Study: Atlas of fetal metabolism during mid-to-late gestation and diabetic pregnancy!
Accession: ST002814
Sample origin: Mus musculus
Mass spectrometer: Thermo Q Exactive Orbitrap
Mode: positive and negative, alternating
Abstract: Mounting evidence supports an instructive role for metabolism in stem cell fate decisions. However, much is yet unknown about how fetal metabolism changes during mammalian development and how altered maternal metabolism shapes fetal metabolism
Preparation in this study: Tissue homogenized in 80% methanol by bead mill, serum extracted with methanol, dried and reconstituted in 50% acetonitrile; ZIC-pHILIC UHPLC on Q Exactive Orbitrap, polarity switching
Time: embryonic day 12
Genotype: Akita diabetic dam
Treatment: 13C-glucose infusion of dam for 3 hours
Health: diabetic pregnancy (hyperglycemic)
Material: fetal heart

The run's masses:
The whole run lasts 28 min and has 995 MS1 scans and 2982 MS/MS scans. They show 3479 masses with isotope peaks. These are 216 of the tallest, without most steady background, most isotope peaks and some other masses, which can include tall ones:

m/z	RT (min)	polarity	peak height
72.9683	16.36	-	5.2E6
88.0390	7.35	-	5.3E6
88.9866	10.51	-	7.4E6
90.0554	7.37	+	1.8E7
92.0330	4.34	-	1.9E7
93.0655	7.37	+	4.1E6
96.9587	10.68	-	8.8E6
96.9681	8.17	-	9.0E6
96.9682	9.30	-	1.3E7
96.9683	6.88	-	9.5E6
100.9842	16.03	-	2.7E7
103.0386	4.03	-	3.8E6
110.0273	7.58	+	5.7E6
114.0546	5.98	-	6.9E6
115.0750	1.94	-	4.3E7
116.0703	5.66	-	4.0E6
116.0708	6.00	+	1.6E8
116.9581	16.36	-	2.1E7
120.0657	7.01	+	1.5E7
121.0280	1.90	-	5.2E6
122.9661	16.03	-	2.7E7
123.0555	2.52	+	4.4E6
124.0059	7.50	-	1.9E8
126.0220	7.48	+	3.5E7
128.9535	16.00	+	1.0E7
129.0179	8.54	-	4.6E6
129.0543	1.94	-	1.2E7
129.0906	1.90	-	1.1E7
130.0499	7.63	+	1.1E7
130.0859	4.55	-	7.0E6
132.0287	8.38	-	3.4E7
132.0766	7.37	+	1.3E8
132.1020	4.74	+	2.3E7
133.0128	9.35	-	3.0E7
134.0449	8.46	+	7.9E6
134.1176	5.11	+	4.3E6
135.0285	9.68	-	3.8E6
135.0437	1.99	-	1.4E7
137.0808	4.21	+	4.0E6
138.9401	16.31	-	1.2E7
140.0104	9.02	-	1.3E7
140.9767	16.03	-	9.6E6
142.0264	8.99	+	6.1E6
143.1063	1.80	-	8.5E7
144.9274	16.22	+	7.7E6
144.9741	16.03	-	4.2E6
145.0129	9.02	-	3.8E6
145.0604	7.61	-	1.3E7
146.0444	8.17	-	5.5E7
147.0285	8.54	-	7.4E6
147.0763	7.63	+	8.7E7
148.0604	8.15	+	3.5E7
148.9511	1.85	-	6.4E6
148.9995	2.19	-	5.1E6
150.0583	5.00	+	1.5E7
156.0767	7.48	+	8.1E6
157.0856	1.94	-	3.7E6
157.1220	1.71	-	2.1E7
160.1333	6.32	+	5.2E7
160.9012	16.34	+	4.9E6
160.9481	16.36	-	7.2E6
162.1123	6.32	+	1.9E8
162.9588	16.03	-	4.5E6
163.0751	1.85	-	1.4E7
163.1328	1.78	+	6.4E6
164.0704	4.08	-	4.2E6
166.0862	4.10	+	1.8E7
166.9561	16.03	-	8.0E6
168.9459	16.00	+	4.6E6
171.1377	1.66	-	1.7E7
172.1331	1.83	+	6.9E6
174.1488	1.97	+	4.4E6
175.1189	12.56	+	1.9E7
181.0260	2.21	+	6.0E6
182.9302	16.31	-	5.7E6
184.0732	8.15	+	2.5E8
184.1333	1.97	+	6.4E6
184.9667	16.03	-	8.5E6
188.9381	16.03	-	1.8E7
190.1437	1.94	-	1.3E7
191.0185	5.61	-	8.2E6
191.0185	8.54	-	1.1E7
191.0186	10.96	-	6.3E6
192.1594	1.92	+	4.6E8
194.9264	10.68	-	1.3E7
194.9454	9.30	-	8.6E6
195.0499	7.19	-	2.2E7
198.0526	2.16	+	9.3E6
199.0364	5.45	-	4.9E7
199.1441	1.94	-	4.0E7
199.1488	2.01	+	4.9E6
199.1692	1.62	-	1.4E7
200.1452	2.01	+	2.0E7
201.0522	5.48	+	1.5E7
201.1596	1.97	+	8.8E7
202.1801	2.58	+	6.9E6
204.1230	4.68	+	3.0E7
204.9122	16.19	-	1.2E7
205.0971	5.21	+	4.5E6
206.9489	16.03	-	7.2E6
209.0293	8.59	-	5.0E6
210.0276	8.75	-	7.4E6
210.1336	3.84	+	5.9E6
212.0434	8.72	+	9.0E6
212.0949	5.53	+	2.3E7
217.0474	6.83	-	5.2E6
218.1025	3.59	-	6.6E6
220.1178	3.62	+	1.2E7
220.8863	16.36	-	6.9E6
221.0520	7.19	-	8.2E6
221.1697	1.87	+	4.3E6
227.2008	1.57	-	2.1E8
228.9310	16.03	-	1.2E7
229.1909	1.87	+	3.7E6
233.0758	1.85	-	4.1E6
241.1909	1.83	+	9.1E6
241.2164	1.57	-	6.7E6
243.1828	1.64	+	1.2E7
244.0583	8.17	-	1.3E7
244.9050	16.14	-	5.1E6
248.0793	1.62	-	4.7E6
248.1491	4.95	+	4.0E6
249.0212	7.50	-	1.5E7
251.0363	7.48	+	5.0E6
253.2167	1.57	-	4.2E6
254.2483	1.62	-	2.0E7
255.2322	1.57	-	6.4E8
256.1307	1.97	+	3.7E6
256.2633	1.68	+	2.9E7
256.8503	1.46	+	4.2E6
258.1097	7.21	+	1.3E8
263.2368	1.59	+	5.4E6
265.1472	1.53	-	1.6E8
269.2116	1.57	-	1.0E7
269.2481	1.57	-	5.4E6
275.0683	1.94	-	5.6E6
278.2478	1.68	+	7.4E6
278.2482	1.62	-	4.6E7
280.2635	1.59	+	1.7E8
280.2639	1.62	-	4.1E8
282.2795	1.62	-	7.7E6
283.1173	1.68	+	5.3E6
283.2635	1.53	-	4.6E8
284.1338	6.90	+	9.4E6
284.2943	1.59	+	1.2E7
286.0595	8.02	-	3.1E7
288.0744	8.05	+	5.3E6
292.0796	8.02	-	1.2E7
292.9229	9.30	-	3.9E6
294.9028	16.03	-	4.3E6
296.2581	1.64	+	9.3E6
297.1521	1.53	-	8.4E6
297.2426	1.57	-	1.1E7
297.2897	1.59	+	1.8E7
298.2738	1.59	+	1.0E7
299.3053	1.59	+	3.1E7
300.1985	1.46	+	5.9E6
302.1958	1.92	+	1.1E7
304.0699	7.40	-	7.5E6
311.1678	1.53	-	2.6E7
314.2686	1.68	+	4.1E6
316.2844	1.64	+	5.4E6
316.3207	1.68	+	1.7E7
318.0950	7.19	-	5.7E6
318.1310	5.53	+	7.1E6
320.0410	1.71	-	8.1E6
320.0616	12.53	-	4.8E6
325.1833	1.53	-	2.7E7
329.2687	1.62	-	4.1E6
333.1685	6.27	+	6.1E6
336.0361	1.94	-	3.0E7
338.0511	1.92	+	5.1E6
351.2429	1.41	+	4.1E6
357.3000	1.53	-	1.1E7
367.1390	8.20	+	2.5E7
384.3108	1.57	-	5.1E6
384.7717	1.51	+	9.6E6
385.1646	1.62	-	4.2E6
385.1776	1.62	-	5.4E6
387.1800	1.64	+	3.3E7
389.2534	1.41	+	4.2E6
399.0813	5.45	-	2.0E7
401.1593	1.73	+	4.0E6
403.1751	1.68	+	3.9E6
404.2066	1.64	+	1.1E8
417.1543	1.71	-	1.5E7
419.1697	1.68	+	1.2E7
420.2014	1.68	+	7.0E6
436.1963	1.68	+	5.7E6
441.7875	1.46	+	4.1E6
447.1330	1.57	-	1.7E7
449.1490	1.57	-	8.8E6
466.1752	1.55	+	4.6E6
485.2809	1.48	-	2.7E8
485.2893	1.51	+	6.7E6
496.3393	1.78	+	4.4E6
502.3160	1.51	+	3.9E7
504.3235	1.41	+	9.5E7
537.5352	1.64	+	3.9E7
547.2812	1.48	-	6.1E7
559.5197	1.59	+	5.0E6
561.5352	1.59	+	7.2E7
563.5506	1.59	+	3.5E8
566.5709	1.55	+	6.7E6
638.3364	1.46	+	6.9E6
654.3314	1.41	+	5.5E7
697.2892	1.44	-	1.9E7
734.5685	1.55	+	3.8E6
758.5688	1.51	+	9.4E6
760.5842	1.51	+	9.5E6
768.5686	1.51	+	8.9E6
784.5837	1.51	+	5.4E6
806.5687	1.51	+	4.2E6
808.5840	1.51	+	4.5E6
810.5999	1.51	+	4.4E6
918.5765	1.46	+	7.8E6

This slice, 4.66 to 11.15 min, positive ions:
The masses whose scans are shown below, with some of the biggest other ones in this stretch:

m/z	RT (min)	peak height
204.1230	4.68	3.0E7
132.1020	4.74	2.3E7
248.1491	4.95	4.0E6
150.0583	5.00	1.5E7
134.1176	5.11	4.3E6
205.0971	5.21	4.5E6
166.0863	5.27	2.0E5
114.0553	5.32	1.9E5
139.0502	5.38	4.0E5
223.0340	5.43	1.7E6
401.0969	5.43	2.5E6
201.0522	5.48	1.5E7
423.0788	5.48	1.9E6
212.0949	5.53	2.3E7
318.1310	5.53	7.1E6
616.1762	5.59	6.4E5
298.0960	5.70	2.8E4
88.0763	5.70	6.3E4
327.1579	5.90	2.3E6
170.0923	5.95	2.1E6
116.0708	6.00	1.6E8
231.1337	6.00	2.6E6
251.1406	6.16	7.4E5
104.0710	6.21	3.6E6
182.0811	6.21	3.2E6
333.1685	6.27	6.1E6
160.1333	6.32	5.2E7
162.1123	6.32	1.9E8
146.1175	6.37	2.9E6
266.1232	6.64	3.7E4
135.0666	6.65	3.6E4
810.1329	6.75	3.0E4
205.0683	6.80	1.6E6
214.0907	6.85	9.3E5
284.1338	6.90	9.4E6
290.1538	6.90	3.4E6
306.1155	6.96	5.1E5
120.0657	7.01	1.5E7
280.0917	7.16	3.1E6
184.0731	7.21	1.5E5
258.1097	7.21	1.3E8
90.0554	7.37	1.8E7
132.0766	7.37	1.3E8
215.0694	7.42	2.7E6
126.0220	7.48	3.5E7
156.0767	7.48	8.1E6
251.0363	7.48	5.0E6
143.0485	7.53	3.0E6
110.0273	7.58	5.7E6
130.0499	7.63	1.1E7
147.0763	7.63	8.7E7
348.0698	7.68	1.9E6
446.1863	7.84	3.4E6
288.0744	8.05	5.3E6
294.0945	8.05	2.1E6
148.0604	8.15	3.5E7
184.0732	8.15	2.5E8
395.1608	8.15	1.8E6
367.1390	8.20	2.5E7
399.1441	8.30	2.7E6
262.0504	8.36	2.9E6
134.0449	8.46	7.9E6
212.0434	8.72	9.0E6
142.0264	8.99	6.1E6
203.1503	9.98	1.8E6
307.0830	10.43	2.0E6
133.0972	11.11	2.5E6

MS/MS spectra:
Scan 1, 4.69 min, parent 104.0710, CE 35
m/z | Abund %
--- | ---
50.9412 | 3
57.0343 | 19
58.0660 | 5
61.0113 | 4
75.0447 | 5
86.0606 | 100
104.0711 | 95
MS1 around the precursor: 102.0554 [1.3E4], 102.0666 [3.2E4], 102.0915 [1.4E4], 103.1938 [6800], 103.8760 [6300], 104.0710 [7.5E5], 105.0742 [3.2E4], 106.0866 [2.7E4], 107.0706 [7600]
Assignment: [M+H]+ of C4H9NO2; a weak lead is 3-aminoisobutanoic acid, CC(CN)C(=O)O or something close to it. (p = 0.70).
Chance of each structure for C4H9NO2 [M+H]+: 0.40 3-aminoisobutanoic acid, CC(CN)C(=O)O; 0.60 not listed
Peak assignments: 57.0343 = C3H5O+ loss of CH5NO; 58.0660 = C3H8N+ loss of CH2O2; 75.0447 = C3H7O2+ loss of CH3N; 86.0606 = C4H8NO+ loss of H2O; 104.0711 = C4H10NO2+ (precursor)

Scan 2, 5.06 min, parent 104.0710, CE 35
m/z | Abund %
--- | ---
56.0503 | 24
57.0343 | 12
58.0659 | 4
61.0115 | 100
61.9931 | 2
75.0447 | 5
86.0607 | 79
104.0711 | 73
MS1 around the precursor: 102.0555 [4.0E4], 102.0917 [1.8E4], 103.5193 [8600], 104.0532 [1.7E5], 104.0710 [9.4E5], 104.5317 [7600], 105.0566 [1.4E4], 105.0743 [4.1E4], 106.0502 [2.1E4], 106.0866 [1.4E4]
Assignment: Ion formula C4H10NO2+; adduct and structure open. (p = 1.00).
Peak assignments: 56.0503 = C3H6N+ loss of CH4O2; 57.0343 = C3H5O+ loss of CH5NO; 58.0659 = C3H8N+ loss of CH2O2; 75.0447 = C3H7O2+ loss of CH3N; 86.0607 = C4H8NO+ loss of H2O; 104.0711 = C4H10NO2+ (precursor)

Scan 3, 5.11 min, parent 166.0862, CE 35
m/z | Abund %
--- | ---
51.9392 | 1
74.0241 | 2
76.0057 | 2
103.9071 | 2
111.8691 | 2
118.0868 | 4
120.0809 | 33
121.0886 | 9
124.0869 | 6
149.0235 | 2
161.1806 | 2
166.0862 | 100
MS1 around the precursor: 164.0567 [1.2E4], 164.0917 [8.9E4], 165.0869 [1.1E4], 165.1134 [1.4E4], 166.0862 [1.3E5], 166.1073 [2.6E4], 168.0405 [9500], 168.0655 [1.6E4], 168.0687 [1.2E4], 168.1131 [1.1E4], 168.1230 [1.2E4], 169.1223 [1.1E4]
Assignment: Likely formula C9H11NO2 ([M+H]+, ion C9H12NO2+). (p = 0.97).
Chance of each structure for C9H11NO2 [M+H]+: 0.14 Phenylalanine, NC(Cc1ccccc1)C(=O)O; 0.86 not listed
Peak assignments: 74.0241 = C2H4NO2+ loss of C7H8; 120.0809 = C8H10N+ loss of CH2O2; 121.0886 = C8H11N+•; 166.0862 = C9H12NO2+ (precursor)

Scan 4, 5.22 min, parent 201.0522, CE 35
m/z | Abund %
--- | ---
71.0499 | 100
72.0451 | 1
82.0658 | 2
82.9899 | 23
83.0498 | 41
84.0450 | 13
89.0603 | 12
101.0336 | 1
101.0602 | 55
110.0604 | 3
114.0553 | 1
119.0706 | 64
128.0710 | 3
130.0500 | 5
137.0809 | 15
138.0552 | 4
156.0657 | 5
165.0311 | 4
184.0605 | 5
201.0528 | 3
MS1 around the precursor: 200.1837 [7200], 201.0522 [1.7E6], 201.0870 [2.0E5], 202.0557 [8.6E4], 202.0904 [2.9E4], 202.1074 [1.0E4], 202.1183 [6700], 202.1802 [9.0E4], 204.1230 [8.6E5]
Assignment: Likely OCC(CO)(CO)COP(O)O (C5H13O6P, [M+H]+). (p = 0.72).
Chance of each structure for C5H13O6P [M+H]+: 0.72 OCC(CO)(CO)COP(O)O; 0.28 not listed
Peak assignments: 71.0499 = C4H7O+; 82.9899 = H4O3P+; 83.0498 = C5H7O+; 89.0603 = C4H9O2+; 101.0602 = C5H9O2+; 119.0706 = C5H11O3+ loss of H3O3P; 165.0311 = C5H10O4P+ loss of 2 H2O; 201.0528 = C5H14O6P+ (precursor)

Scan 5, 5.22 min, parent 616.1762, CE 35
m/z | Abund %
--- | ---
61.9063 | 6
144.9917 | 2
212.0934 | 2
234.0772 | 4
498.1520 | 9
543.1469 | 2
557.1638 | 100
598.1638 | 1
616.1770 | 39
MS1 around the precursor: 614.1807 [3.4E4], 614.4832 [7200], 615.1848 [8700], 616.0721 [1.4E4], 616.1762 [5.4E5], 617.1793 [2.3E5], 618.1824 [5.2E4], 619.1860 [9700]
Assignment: Formula candidates: C28H30N3O13+, score 0.21.

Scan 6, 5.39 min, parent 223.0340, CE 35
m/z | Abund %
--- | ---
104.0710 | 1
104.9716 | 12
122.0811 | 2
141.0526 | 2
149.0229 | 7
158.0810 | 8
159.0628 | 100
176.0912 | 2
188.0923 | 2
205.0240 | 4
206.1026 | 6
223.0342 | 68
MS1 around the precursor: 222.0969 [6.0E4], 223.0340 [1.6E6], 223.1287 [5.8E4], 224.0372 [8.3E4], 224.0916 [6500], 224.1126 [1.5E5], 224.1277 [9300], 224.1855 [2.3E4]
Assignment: Comes out with scan 4, and together they fit one molecule, C5H13O6P, as [M+H]+ there and [M+Na]+ here. The ion is then C5H13NaO6P+.

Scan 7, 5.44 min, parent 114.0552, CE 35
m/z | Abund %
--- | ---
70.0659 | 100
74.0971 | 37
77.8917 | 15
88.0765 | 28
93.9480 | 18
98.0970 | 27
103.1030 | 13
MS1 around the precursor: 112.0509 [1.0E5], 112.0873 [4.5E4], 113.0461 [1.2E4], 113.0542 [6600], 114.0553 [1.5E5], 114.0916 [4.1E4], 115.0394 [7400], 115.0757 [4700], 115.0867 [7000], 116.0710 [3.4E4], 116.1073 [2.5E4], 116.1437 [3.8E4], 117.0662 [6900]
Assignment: Ion formula C5H8NO2+; adduct and structure open. A better scan would help confirm this. Some main peaks are unassigned, so the spectrum may be mixed.

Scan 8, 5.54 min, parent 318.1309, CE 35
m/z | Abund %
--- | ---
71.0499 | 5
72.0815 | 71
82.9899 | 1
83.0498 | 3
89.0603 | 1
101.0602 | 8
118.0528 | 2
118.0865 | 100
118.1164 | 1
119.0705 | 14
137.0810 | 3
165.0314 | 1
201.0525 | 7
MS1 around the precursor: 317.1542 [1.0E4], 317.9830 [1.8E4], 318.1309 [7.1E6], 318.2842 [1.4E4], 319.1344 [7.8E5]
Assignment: Formula candidates: C10H25NO8P+, score 0.62; C12H20N3O7+, score 0.10. The first would be C10H24NO8P as [M+H]+. Assuming C10H25NO8P+: assigned ions: 201.0525 C5H14O6P+, 119.0705 C5H11O3+, 118.0865 C5H12NO2+, 101.0602 C5H9O2+, 72.0815 C4H10N+, 71.0499 C4H7O+.

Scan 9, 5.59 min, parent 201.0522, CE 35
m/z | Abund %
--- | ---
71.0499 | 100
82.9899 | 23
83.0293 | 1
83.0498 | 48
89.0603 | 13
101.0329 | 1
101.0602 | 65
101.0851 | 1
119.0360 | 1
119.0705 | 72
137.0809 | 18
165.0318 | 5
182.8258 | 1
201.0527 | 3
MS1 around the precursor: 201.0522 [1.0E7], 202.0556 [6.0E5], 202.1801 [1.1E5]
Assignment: Likely OCC(CO)(CO)COP(O)O (C5H13O6P, [M+H]+). (p = 0.72).
Chance of each structure for C5H13O6P [M+H]+: 0.72 OCC(CO)(CO)COP(O)O; 0.28 not listed
Peak assignments: 71.0499 = C4H7O+; 82.9899 = H4O3P+; 83.0498 = C5H7O+; 89.0603 = C4H9O2+; 101.0602 = C5H9O2+; 119.0705 = C5H11O3+ loss of H3O3P; 165.0318 = C5H10O4P+ loss of 2 H2O; 201.0527 = C5H14O6P+ (precursor)

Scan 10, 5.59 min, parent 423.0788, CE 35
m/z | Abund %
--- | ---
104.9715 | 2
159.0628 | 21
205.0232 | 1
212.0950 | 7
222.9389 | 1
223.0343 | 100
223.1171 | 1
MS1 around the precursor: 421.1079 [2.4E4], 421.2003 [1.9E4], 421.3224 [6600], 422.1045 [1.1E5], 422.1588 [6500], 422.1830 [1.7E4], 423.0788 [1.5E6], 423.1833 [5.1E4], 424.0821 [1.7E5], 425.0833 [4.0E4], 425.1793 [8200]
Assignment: This mass peaks at the same time as that of scan 4, and the two masses fit one molecule, C5H13O6P, as [M+H]+ there and [2M+Na]+ here. [2M+Na]+ of C5H13O6P; best candidate, uncertain: OCC(CO)(CO)COP(O)O. This ion alone may not settle the call. (p = 0.67).
Peak assignments: 159.0628 = C5H12NaO4+; 223.0343 = C5H13NaO6P+

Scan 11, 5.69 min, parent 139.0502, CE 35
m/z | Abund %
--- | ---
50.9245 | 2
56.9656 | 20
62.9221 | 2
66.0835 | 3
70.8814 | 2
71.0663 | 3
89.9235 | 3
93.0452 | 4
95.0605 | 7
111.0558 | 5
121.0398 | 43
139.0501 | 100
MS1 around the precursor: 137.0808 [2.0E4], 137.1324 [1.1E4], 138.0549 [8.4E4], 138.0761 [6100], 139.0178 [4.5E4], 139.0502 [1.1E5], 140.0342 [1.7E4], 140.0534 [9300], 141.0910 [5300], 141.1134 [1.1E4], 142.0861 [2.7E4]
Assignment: Likely Urocanic acid, O=C(O)C=Cc1cnc[nH]1 (C6H6N2O2, [M+H]+). (p = 0.87). Likely class: Azoles.
Chance of each structure for C6H6N2O2 [M+H]+: 0.87 Urocanic acid, O=C(O)C=Cc1cnc[nH]1; 0.04 2-(1H-pyrimidin-6-ylidene)acetic acid, O=C(O)C=C1C=CN=CN1; 0.09 not listed
Peak assignments: 93.0452 = C5H5N2+ loss of CH2O2; 95.0605 = C5H7N2+ loss of CO2; 111.0558 = C5H7N2O+ loss of CO; 121.0398 = C6H5N2O+ loss of H2O; 139.0501 = C6H7N2O2+ (precursor)

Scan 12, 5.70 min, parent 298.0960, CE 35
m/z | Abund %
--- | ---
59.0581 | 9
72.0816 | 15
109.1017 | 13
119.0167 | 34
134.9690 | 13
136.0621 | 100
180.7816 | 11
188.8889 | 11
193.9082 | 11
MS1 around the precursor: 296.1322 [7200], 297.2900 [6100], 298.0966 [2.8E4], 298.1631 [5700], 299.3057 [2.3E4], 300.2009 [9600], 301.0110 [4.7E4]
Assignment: Tentative composition C11H16N5O3S+. (p = 0.62).
Chance of each structure for C11H15N5O3S [M+H]+: 0.31 5'-methylthioadenosine, CSCC1OC(n2cnc3c(N)ncnc32)C(O)C1O; 0.03 CSC1C(O)C(CO)OC1n1cnc2c(N)ncnc21; 0.66 not listed
Peak assignments: 72.0816 = C4H10N+; 109.1017 = C8H13+; 119.0167 = C4H7O2S+; 136.0621 = C5H6N5+

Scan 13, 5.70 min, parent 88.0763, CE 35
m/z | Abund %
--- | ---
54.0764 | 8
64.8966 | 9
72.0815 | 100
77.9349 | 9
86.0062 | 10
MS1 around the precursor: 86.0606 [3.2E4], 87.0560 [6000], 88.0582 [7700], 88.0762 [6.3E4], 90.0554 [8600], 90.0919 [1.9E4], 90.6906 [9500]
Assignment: Ion formula C4H10NO+; adduct and structure open. A better scan would help confirm this.

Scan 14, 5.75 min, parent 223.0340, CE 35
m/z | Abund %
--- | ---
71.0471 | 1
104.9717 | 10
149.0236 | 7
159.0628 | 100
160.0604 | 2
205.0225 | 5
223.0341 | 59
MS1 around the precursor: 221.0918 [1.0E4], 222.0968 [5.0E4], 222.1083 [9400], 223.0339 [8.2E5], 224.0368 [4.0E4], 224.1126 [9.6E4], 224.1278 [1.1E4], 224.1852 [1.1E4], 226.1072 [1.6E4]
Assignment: This mass peaks at the same time as that of scan 4, and together they fit one molecule, C5H13O6P, as [M+H]+ there and [M+Na]+ here. The ion is then C5H13NaO6P+.

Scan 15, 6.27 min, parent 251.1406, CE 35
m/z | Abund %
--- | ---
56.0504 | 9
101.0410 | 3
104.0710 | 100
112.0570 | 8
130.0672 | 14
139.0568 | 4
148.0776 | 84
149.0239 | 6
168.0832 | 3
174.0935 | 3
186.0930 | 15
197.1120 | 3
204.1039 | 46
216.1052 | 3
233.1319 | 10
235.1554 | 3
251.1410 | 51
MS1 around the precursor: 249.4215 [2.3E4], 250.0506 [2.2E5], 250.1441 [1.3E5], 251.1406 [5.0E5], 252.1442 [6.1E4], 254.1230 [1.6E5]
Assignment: Mass differences fit H2O to 233.1319. Low-mass fragments fit 104.0710 C4H10NO2+, 56.0504 C3H6N+.

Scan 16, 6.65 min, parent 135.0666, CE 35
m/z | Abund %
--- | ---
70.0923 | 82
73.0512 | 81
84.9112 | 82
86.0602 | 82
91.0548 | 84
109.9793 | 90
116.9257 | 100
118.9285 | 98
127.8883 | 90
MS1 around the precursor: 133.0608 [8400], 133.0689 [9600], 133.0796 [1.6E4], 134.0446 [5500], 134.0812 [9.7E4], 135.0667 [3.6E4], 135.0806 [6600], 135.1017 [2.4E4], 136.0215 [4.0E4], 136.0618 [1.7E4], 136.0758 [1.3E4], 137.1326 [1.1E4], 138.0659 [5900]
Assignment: Tentative composition C6H7N4+. Some main peaks are unassigned, so the spectrum may be mixed.

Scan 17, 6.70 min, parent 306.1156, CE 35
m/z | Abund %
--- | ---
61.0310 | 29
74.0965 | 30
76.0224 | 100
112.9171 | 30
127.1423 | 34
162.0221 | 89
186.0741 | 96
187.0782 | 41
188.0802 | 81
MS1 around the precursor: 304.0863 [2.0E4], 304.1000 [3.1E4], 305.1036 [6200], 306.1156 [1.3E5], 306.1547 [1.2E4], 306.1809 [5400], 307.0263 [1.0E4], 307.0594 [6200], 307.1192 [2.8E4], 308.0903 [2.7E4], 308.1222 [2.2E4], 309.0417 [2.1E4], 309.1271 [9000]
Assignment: Ion formula C10H21NNaO8+; adduct and structure open. This ion alone may not settle the call. Some main peaks are unassigned, so the spectrum may be mixed.

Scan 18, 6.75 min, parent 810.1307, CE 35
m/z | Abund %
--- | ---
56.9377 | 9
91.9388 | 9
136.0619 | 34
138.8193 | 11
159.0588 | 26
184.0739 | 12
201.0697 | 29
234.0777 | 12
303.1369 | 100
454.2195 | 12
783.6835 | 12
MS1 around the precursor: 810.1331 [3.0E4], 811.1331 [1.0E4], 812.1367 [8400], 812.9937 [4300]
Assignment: Likely Acetyl-CoA, CC(=O)SCCNC(=O)CCNC(=O)C(O)C(C)(C)COP(=O)(O)OP(=O)(O)OCC1OC(n2cnc3c(N)ncnc32)C(O)C1OP(=O)(O)O (C23H38N7O17P3S, [M+H]+). (p = 0.79). Likely class: Fatty Acyls.
Chance of each structure for C23H38N7O17P3S [M+H]+: 0.79 Acetyl-CoA, CC(=O)SCCNC(=O)CCNC(=O)C(O)C(C)(C)COP(=O)(O)OP(=O)(O)OCC1OC(n2cnc3c(N)ncnc32)C(O)C1OP(=O)(O)O; 0.21 not listed
Peak assignments: 159.0588 = C6H11N2OS+

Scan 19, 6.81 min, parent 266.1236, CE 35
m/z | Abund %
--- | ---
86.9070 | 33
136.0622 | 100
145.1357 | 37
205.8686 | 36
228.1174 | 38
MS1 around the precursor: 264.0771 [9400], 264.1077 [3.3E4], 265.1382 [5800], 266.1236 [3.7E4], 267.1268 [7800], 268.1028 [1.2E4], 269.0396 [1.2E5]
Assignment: Ion formula C10H20NO7+; adduct and structure open. A better scan would help confirm this. Some main peaks are unassigned, so the spectrum may be mixed.

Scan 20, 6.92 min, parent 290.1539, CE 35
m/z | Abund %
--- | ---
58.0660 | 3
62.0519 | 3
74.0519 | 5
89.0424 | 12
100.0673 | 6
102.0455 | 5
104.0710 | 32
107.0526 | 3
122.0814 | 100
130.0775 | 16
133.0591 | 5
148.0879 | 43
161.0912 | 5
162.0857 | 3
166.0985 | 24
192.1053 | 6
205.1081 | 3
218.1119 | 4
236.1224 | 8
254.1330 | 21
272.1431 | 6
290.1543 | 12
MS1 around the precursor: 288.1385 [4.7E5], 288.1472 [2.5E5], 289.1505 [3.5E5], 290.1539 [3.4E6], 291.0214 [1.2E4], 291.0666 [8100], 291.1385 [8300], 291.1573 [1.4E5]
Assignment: Formula candidates: C12H24N3O3S+, score 0.63. The first would be C12H23N3O3S as [M+H]+. Assuming C12H24N3O3S+: fragments: 272.1431 C12H22N3O2S+, 254.1330 C12H20N3OS+, 236.1224 C12H18N3S+, 192.1053 C8H18NO2S+, 166.0985 C8H12N3O+, 161.0912 C6H13N2O3+, 148.0879 C8H10N3+, 122.0814 C4H12NO3+, 104.0710 C4H10NO2+, 89.0424 C4H9S+. Mass differences fit 2 H2O to 254.1330.

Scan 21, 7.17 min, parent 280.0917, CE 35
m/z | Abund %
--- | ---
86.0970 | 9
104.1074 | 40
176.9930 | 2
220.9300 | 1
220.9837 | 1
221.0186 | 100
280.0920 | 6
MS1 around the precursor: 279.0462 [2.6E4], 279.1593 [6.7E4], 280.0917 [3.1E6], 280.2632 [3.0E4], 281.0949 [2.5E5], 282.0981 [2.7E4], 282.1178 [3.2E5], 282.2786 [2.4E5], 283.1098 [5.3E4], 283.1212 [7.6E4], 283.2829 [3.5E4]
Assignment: Best structure, with high confidence: Glycero-3-phosphocholine, C[N+](C)(C)CCOP(=O)([O-])OCC(O)CO (C8H20NO6P, [M+Na]+). (p = 0.98). Likely class: Glycerophospholipids.
Chance of each structure for C8H20NO6P [M+Na]+: 0.98 Glycero-3-phosphocholine, C[N+](C)(C)CCOP(=O)([O-])OCC(O)CO; 0.02 not listed
Peak assignments: 86.0970 = C5H12N+; 104.1074 = C5H14NO+ choline; 221.0186 = C5H11NaO6P+ loss of C3H9N; 280.0920 = C8H20NNaO6P+ (precursor)

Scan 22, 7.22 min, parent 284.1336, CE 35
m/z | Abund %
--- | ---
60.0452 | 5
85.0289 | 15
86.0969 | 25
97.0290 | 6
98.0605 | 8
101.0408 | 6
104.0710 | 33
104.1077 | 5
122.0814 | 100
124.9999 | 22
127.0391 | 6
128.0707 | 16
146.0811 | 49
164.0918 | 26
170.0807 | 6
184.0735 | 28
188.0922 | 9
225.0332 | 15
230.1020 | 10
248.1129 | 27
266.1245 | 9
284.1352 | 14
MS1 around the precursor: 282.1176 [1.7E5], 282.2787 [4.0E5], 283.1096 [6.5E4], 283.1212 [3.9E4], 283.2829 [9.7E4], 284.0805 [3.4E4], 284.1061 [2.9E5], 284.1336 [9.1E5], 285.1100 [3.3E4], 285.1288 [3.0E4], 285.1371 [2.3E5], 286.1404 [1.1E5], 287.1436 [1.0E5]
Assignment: Likely formula C10H21NO8 ([M+H]+, ion C10H22NO8+). (p = 0.97).
Peak assignments: 60.0452 = C2H6NO+; 85.0289 = C4H5O2+; 86.0969 = C5H12N+; 97.0290 = C5H5O2+; 98.0605 = C5H8NO+; 104.0710 = C4H10NO2+; 104.1077 = C5H14NO+; 122.0814 = C4H12NO3+; 127.0391 = C6H7O3+; 128.0707 = C6H10NO2+; 146.0811 = C6H12NO3+; 164.0918 = C6H14NO4+; 170.0807 = C8H12NO3+; 188.0922 = C8H14NO4+; 230.1020 = C10H16NO5+ loss of 3 H2O; 248.1129 = C10H18NO6+ loss of 2 H2O; 266.1245 = C10H20NO7+ loss of H2O; 284.1352 = C10H22NO8+ (precursor)

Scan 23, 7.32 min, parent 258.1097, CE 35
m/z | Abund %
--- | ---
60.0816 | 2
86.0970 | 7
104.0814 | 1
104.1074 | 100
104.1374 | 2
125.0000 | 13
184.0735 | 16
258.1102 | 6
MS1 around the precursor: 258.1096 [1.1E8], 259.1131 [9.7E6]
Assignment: Elutes with scan 21, and the two masses fit one molecule, C8H20NO6P, as [M+Na]+ there and [M+H]+ here. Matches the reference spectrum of Glycero-3-phosphocholine. Formula C8H20NO6P, ion [M+H]+, structure C[N+](C)(C)CCOP(=O)([O-])OCC(O)CO. Class: Lipids and lipid-like molecules / Glycerophospholipids.
Peak assignments: 60.0816 = C3H10N+; 86.0970 = C5H12N+; 104.1074 = C5H14NO+; 125.0000 = C2H6O4P+; 184.0735 = C5H15NO4P+ loss of C3H6O2; 258.1102 = C8H21NO6P+ (precursor)

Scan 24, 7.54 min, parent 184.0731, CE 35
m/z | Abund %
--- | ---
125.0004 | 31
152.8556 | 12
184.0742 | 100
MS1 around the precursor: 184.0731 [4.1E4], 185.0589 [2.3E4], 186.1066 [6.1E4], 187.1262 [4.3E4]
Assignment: Ion formula C5H15NO4P+; adduct and structure open. A better scan would help confirm this. (p = 0.97).
Peak assignments: 125.0004 = C2H6O4P+ loss of C3H9N; 184.0742 = C5H15NO4P+ (precursor)

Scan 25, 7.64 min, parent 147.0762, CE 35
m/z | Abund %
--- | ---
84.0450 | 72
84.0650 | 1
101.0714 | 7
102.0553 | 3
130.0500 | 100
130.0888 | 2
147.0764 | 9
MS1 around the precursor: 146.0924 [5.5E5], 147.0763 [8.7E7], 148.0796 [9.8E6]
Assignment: [M+H]+ of Glutamine (C5H10N2O3); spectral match. NC(=O)CCC(N)C(=O)O. Belongs to Organic acids and derivatives / Carboxylic acids and derivatives.
Peak assignments: 84.0450 = C4H6NO+ loss of CH5NO2; 101.0714 = C4H9N2O+ loss of CH2O2; 102.0553 = C4H8NO2+ loss of CH3NO; 130.0500 = C5H8NO3+ loss of NH3; 147.0764 = C5H11N2O3+ (precursor)

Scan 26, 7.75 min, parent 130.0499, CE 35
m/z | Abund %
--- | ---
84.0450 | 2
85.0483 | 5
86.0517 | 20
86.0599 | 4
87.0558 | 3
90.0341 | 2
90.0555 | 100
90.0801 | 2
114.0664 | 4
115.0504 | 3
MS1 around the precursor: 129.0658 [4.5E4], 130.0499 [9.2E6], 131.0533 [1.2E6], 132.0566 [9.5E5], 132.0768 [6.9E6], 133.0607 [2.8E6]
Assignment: Comes out with scan 25, and together they fit one molecule, C5H10N2O3, as [M+H]+ there and [M+H-NH3]+ here. The ion is then C5H8NO3+.
Peak assignments: 86.0599 = C4H8NO+ loss of CO2

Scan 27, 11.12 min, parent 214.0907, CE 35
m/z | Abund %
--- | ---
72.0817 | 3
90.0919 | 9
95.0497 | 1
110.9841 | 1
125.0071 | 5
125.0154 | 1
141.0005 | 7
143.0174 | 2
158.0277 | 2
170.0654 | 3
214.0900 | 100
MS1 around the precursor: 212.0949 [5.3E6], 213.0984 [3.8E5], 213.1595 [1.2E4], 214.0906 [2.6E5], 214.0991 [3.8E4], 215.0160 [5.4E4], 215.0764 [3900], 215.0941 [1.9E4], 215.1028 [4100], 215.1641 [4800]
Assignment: Tentative composition C7H18NO4S+. The selected precursor is its M+2 isotope peak.

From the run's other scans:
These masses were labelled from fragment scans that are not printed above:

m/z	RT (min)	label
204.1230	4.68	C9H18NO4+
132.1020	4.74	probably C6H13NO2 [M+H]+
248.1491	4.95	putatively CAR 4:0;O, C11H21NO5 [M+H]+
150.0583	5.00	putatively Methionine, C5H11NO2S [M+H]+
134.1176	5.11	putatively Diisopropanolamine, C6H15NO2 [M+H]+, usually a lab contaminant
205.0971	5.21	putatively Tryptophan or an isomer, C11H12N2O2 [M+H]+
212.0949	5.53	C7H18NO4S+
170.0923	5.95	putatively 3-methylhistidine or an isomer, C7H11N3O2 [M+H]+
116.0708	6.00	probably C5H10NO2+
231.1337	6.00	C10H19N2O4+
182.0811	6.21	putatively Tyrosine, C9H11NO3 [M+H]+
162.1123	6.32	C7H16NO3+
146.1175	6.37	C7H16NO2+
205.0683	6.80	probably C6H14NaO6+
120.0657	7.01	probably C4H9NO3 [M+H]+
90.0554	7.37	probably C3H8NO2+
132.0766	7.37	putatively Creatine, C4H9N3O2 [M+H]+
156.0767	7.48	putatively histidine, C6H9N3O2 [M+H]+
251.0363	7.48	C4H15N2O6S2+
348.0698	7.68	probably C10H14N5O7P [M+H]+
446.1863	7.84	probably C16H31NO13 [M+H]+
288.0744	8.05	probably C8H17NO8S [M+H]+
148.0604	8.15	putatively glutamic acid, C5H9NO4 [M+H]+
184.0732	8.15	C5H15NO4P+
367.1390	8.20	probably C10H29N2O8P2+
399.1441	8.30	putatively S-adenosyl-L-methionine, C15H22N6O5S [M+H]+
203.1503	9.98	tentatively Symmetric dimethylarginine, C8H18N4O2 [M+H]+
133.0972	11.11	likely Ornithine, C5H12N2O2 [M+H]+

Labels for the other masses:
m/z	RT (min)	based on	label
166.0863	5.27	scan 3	probably C9H11NO2 [M+H]+
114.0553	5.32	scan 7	probably C5H8NO2+ (the spectrum may be mixed)
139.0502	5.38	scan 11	likely Urocanic acid, C6H6N2O2 [M+H]+
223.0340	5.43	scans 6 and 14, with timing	probably [M+Na]+ of the molecule that gives 201.0522 (likely OCC(CO)(CO)COP(O)O), usually a lab contaminant
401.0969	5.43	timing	probably [2M+H]+ of the molecule that gives 201.0522 (likely OCC(CO)(CO)COP(O)O), usually a lab contaminant
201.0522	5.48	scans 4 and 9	likely OCC(CO)(CO)COP(O)O, C5H13O6P [M+H]+, usually a lab contaminant
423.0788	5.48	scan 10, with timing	probably [2M+Na]+ of the molecule that gives 201.0522 (likely OCC(CO)(CO)COP(O)O), usually a lab contaminant
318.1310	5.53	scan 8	unknown
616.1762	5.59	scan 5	unknown
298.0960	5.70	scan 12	tentatively C11H16N5O3S+
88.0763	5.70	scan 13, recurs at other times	probably C4H10NO+ (perhaps background, or a peak's tail)
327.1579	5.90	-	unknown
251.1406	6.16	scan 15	unknown
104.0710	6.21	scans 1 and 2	tentatively 3-aminoisobutanoic acid or an isomer, C4H9NO2 [M+H]+
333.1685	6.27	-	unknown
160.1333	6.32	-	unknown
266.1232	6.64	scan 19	probably C10H20NO7+ (the spectrum may be mixed)
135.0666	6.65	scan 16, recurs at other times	tentatively C6H7N4+ (the spectrum may be mixed) (perhaps background, or a peak's tail)
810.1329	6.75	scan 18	likely Acetyl-CoA, C23H38N7O17P3S [M+H]+
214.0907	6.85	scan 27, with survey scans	probably an isotope peak of 212.0949
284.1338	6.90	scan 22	probably C10H21NO8 [M+H]+
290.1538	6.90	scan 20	unknown
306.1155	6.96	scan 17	probably C10H21NNaO8+ (the spectrum may be mixed)
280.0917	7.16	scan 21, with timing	probably [M+Na]+ of the molecule that gives 258.1097 (putatively Glycero-3-phosphocholine)
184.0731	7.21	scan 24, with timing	C5H15NO4P+, probably an in-source fragment of the molecule that gives 258.1097 (putatively Glycero-3-phosphocholine)
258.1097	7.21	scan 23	putatively Glycero-3-phosphocholine, C8H20NO6P [M+H]+
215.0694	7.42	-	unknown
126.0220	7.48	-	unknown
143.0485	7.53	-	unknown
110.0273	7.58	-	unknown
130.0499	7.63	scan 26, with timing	probably [M+H-NH3]+ of the molecule that gives 147.0763 (putatively Glutamine)
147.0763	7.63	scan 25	putatively Glutamine, C5H10N2O3 [M+H]+
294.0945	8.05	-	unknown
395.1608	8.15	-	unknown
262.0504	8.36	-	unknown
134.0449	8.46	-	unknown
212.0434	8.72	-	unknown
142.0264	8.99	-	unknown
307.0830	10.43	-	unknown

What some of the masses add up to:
- At 5.48 min, 4 masses probably come from one molecule, likely OCC(CO)(CO)COP(O)O (C5H13O6P), usually a lab contaminant: 201.0522 [M+H]+, 223.0340 [M+Na]+, 401.0969 [2M+H]+ and 423.0788 [2M+Na]+.
- At 7.21 min, 3 masses probably come from one molecule, putatively Glycero-3-phosphocholine (C8H20NO6P): 258.1097 [M+H]+, 280.0917 [M+Na]+ and 184.0731 fragment.
- At 7.63 min, 2 masses probably come from one molecule, putatively Glutamine (C5H10N2O3): 147.0763 [M+H]+ and 130.0499 [M+H-NH3]+.